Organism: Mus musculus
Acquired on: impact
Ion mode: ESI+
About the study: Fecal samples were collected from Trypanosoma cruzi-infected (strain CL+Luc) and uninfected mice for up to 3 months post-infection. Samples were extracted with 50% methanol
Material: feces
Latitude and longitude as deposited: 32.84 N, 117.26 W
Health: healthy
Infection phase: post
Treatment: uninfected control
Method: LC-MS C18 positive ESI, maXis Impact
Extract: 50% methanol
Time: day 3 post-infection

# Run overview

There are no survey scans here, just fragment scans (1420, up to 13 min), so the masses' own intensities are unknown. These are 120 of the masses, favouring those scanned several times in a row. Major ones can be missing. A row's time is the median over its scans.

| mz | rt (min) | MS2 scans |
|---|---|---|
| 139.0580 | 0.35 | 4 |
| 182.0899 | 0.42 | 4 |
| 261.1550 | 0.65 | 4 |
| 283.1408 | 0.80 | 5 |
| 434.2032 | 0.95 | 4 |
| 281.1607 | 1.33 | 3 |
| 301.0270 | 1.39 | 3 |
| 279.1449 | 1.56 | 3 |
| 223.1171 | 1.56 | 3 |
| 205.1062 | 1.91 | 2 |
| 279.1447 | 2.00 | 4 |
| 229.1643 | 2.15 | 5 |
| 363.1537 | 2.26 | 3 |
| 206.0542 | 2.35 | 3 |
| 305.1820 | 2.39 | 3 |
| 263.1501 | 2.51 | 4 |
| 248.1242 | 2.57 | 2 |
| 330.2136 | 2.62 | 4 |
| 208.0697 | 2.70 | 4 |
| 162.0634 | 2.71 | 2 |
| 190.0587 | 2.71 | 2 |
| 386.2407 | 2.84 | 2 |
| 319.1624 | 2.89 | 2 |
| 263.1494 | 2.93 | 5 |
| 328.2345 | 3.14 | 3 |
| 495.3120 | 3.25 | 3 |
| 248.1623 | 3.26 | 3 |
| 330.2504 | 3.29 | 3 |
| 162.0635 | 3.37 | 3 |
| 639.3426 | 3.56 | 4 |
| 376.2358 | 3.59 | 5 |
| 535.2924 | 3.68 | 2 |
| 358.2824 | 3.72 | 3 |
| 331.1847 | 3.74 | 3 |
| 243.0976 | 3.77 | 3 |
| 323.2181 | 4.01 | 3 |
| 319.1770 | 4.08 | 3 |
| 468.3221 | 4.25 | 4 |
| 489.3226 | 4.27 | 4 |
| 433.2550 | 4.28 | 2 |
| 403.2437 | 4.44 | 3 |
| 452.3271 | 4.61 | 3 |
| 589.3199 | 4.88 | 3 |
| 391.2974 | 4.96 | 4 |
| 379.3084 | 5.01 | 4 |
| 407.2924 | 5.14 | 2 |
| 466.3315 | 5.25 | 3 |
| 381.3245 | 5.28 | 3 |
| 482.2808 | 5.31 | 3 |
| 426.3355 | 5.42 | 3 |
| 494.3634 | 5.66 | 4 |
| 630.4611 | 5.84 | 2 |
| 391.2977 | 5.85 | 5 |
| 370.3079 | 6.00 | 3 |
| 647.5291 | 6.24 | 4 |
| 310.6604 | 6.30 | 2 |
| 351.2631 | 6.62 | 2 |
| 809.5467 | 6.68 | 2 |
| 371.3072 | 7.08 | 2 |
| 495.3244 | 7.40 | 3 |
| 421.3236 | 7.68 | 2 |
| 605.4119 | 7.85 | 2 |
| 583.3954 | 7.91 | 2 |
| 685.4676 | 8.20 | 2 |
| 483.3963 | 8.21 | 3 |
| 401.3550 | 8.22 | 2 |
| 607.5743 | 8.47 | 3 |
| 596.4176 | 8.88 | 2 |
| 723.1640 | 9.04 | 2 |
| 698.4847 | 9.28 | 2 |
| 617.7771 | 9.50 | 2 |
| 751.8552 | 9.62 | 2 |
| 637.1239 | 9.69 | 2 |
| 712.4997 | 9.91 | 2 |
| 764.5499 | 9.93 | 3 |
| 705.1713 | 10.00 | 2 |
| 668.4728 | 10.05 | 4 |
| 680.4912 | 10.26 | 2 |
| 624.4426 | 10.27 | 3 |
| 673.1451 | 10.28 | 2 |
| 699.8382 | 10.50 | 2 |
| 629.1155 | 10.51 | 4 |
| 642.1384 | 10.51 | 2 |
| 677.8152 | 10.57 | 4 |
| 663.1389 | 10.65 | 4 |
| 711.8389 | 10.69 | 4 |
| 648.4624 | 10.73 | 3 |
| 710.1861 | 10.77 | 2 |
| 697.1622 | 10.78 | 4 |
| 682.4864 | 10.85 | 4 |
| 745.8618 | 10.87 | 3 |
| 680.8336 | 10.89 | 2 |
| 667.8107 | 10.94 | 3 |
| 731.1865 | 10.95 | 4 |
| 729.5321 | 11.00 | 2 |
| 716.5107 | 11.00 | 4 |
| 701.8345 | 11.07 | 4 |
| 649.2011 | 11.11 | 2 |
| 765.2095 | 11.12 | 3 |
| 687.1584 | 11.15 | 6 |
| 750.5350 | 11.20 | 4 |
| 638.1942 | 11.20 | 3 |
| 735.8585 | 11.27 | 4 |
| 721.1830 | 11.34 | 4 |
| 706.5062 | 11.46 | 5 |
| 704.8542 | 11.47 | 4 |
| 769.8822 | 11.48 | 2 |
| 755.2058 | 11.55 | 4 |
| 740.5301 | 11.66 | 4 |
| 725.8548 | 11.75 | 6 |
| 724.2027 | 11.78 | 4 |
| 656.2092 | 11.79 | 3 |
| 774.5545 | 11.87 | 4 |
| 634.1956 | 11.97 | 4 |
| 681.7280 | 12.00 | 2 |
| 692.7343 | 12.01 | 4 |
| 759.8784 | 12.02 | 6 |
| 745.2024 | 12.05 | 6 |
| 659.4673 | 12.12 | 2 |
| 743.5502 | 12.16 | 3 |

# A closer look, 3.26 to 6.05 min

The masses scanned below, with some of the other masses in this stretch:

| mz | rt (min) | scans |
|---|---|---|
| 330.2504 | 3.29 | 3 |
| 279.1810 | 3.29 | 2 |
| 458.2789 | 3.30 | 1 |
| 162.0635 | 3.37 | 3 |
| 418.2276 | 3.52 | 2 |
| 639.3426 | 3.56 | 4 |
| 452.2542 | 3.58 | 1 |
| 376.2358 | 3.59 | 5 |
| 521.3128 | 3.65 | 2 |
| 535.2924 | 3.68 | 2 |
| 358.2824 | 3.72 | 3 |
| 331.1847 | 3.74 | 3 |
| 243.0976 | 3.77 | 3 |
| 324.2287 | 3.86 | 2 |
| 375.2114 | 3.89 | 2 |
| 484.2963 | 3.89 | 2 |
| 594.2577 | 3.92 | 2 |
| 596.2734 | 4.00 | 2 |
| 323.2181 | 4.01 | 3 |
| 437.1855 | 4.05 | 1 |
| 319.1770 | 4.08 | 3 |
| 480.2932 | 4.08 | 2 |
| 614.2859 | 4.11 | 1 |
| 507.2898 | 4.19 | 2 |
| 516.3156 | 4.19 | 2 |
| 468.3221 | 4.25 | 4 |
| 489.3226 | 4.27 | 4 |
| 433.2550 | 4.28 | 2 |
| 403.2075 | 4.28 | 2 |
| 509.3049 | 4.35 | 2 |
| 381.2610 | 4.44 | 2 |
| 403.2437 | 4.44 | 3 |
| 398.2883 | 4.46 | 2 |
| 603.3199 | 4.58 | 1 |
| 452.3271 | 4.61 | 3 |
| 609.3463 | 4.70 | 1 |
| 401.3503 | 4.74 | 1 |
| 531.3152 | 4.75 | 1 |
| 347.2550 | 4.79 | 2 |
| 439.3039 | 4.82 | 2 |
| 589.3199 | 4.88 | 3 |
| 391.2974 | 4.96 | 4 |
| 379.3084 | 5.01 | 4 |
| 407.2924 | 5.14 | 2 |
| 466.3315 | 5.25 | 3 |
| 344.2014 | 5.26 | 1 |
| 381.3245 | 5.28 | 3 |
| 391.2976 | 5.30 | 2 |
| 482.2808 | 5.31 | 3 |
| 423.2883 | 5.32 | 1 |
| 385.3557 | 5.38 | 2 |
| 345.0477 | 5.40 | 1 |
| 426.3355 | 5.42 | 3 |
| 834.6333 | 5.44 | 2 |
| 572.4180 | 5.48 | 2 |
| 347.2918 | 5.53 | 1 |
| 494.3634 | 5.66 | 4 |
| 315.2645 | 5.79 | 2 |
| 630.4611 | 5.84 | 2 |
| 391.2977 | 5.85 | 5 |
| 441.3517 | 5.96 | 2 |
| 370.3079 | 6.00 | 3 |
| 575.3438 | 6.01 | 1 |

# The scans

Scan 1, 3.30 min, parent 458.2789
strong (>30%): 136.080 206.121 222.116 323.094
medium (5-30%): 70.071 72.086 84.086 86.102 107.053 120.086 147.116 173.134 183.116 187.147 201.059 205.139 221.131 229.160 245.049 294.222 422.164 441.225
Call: No confident formula. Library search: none.

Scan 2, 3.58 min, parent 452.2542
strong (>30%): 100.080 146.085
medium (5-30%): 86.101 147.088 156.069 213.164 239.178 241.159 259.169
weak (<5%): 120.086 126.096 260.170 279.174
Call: Tentative composition C20H38NO10+. The call may need more than this one scan. Some main peaks are unassigned, so the spectrum may be mixed.

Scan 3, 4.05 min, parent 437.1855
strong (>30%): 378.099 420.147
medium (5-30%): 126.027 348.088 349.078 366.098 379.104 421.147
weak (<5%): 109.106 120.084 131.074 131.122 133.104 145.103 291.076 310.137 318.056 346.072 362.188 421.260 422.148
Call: Candidate ion formulas, none certain: C23H25N4O5+, score 0.23. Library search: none.

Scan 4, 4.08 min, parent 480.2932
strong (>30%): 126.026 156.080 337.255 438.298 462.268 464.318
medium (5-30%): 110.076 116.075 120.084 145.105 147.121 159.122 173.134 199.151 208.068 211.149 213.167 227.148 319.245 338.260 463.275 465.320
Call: Tentative composition C26H42NO7+. The call may need more than this one scan.

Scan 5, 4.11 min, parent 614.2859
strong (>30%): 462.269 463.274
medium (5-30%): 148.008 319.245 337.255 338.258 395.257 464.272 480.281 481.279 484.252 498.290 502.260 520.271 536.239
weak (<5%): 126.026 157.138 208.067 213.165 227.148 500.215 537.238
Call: [M+NH4]+ of C26H45NO10S2; a weak lead is 3-Sulfocholyltaurine, CC(CCC(=O)NCCS(=O)(=O)O)C1CCC2C3C(O)CC4CC(OS(=O)(=O)O)CCC4(C)C3CC(O)C12C or something close to it. Estimated probability 0.51. Likely class: Steroids and steroid derivatives. The selected precursor is its M+1 isotope peak.

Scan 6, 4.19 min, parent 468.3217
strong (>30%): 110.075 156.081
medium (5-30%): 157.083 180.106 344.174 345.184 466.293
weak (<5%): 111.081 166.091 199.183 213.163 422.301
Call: [M+H]+ of C28H41N3O3; a weak lead is CCC=CCC=CCC=CCC=CCC=CCCCCCC(=O)NC(Cc1ncc[nH]1)C(=O)O or something close to it. A better scan would help confirm this. Estimated probability 0.61.
Annotated peaks:
m/z 156.081 C11H10N+
m/z 199.183 C11H23N2O+
m/z 213.163 C16H21+
Possible structures for C28H41N3O3 [M+H]+ (probability):
18% CCC=CCC=CCC=CCC=CCC=CCCCCCC(=O)NC(Cc1ncc[nH]1)C(=O)O
82% something else

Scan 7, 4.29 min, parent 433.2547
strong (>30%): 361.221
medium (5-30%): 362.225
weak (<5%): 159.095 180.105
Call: Candidate ion formulas, none certain: C24H37N2O3S+, score 0.15. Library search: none.

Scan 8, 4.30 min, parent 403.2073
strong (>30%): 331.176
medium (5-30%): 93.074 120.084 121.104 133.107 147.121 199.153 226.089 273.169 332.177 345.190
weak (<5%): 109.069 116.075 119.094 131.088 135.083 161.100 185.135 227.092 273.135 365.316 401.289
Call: Tentative composition C21H32NaO6+. Another ion of the same compound would help confirm this. Some main peaks are unassigned, so the spectrum may be mixed.

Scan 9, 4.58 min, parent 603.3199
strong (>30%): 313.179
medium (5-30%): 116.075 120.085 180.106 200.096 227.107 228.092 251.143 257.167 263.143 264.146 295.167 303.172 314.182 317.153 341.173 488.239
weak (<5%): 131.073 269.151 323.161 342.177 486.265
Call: Tentative composition C34H43N4O6+. A better scan would help confirm this. Estimated probability 0.69.
Annotated peaks:
m/z 227.107 C15H15O2+
m/z 251.143 C18H19O+
m/z 257.167 C16H21N2O+
m/z 269.151 C13H21N2O4+
m/z 295.167 C15H23N2O4+
m/z 303.172 C17H23N2O3+
m/z 313.179 C15H25N2O5+
m/z 323.161 C16H23N2O5+
m/z 341.173 C16H25N2O6+
m/z 488.239 C32H30N3O2+

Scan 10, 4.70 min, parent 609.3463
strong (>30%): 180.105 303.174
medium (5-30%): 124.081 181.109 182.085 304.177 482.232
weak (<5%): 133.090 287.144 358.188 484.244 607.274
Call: Tentative composition C40H46N2NaO2+. Another ion of the same compound would help confirm this. Some main peaks are unassigned, so the spectrum may be mixed.

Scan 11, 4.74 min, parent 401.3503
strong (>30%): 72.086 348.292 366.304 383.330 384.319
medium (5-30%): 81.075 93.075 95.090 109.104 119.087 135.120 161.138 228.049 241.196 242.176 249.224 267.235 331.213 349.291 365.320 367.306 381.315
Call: No confident formula. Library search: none.

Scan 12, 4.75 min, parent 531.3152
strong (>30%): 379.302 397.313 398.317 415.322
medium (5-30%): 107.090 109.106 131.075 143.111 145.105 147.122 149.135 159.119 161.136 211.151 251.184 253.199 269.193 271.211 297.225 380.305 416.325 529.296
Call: Tentative composition C27H48O8P+. A better scan would help confirm this.

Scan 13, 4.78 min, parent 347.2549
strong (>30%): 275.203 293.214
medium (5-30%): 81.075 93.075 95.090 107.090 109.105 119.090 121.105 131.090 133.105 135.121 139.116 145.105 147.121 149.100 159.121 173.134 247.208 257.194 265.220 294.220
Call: No confident formula. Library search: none.

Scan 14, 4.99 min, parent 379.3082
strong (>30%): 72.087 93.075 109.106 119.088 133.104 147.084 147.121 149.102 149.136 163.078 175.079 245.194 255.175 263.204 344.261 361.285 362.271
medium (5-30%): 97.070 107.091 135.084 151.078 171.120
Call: No confident formula. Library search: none.

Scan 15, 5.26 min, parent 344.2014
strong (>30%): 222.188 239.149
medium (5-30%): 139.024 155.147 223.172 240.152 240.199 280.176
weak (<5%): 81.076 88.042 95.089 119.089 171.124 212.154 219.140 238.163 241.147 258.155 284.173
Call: Candidate ion formulas, none certain: C16H30N3O3S+, score 0.15. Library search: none.

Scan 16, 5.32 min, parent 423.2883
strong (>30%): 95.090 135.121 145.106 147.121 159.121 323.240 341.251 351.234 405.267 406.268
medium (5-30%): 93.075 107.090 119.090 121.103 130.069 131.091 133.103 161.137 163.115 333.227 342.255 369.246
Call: No confident formula. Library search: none.

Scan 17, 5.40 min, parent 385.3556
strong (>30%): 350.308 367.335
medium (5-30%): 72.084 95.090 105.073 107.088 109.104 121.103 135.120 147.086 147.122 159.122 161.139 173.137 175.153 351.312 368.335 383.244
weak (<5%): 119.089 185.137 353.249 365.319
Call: No confident formula. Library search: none.

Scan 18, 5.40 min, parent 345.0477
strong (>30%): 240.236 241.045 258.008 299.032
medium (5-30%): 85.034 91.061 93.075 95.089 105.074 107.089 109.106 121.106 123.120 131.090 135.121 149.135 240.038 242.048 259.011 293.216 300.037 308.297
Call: No confident formula. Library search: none.

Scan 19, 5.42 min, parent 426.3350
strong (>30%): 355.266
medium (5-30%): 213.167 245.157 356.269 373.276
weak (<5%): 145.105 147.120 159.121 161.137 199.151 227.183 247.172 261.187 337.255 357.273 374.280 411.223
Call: Candidate ion formulas, none certain: C23H44N3O4+, score 0.15; C28H44NO2+, score 0.13. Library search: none.

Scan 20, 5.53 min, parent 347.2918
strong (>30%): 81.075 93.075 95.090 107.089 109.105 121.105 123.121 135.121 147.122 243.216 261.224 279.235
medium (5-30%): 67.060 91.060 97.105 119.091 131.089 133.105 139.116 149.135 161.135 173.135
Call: No confident formula. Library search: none.

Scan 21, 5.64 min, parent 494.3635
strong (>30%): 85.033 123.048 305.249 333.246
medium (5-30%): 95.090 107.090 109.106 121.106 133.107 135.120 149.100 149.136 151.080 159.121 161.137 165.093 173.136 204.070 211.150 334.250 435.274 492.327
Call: No confident formula. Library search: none.

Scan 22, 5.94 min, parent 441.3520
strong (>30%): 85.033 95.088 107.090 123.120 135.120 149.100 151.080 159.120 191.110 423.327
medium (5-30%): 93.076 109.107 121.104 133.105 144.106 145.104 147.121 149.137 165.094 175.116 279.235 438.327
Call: No confident formula. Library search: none.

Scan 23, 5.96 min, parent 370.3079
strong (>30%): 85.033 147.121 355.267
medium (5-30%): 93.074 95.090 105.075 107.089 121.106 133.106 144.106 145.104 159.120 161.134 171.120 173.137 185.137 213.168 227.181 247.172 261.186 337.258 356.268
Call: No confident formula. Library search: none.

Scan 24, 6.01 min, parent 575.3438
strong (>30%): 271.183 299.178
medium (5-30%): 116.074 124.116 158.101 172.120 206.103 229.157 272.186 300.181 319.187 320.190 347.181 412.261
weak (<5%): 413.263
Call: No confident formula. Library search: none.

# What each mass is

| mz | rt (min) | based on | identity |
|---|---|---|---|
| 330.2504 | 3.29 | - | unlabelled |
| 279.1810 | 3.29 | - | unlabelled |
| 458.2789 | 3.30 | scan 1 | unlabelled |
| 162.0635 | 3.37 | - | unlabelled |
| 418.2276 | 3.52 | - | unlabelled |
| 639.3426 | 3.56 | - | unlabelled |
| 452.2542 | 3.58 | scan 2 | tentatively C20H38NO10+ (the spectrum may be mixed) |
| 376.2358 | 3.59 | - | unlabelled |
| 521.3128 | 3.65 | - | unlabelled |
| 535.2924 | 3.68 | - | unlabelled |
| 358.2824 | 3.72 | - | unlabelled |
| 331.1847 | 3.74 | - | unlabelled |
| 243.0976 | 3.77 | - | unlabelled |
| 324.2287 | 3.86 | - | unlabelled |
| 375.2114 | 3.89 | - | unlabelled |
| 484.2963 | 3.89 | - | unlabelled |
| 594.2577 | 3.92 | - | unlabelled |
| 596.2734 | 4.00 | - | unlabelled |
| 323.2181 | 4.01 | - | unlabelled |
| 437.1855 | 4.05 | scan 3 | unlabelled |
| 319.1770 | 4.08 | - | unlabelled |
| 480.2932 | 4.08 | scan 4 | tentatively C26H42NO7+ |
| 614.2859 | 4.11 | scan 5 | perhaps an isotope peak of C26H49N2O10S2+ |
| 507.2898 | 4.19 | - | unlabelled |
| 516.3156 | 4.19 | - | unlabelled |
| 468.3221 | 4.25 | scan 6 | tentatively CCC=CCC=CCC=CCC=CCC=CCCCCCC(=O)NC(Cc1ncc[nH]1)C(=O)O or an isomer, C28H41N3O3 [M+H]+ |
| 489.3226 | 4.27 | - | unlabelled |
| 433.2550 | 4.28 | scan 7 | unlabelled |
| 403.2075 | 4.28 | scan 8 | tentatively C21H32NaO6+ (the spectrum may be mixed) |
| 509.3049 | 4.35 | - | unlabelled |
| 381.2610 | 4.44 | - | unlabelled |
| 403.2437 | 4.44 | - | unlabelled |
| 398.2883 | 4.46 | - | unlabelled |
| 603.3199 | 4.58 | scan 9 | tentatively C34H43N4O6+ |
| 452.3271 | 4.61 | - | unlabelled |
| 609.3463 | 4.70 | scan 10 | tentatively C40H46N2NaO2+ (the spectrum may be mixed) |
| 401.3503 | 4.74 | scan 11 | unlabelled |
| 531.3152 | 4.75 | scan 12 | tentatively C27H48O8P+ |
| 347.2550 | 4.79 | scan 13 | unlabelled |
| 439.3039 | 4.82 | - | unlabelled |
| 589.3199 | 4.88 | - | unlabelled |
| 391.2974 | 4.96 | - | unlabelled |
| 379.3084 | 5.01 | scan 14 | unlabelled |
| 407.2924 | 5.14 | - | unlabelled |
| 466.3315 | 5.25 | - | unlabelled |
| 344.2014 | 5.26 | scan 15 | unlabelled |
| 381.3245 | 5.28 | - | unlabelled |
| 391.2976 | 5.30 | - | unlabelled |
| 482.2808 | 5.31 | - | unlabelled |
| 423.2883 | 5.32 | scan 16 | unlabelled |
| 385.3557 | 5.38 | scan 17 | unlabelled |
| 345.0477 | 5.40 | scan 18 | unlabelled |
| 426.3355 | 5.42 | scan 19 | unlabelled |
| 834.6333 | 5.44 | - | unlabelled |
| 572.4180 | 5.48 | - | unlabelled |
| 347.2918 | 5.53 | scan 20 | unlabelled |
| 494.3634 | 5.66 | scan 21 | unlabelled |
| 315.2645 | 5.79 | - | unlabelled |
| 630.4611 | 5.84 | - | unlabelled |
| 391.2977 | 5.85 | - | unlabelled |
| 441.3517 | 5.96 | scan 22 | unlabelled |
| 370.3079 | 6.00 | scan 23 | unlabelled |
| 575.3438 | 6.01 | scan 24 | unlabelled |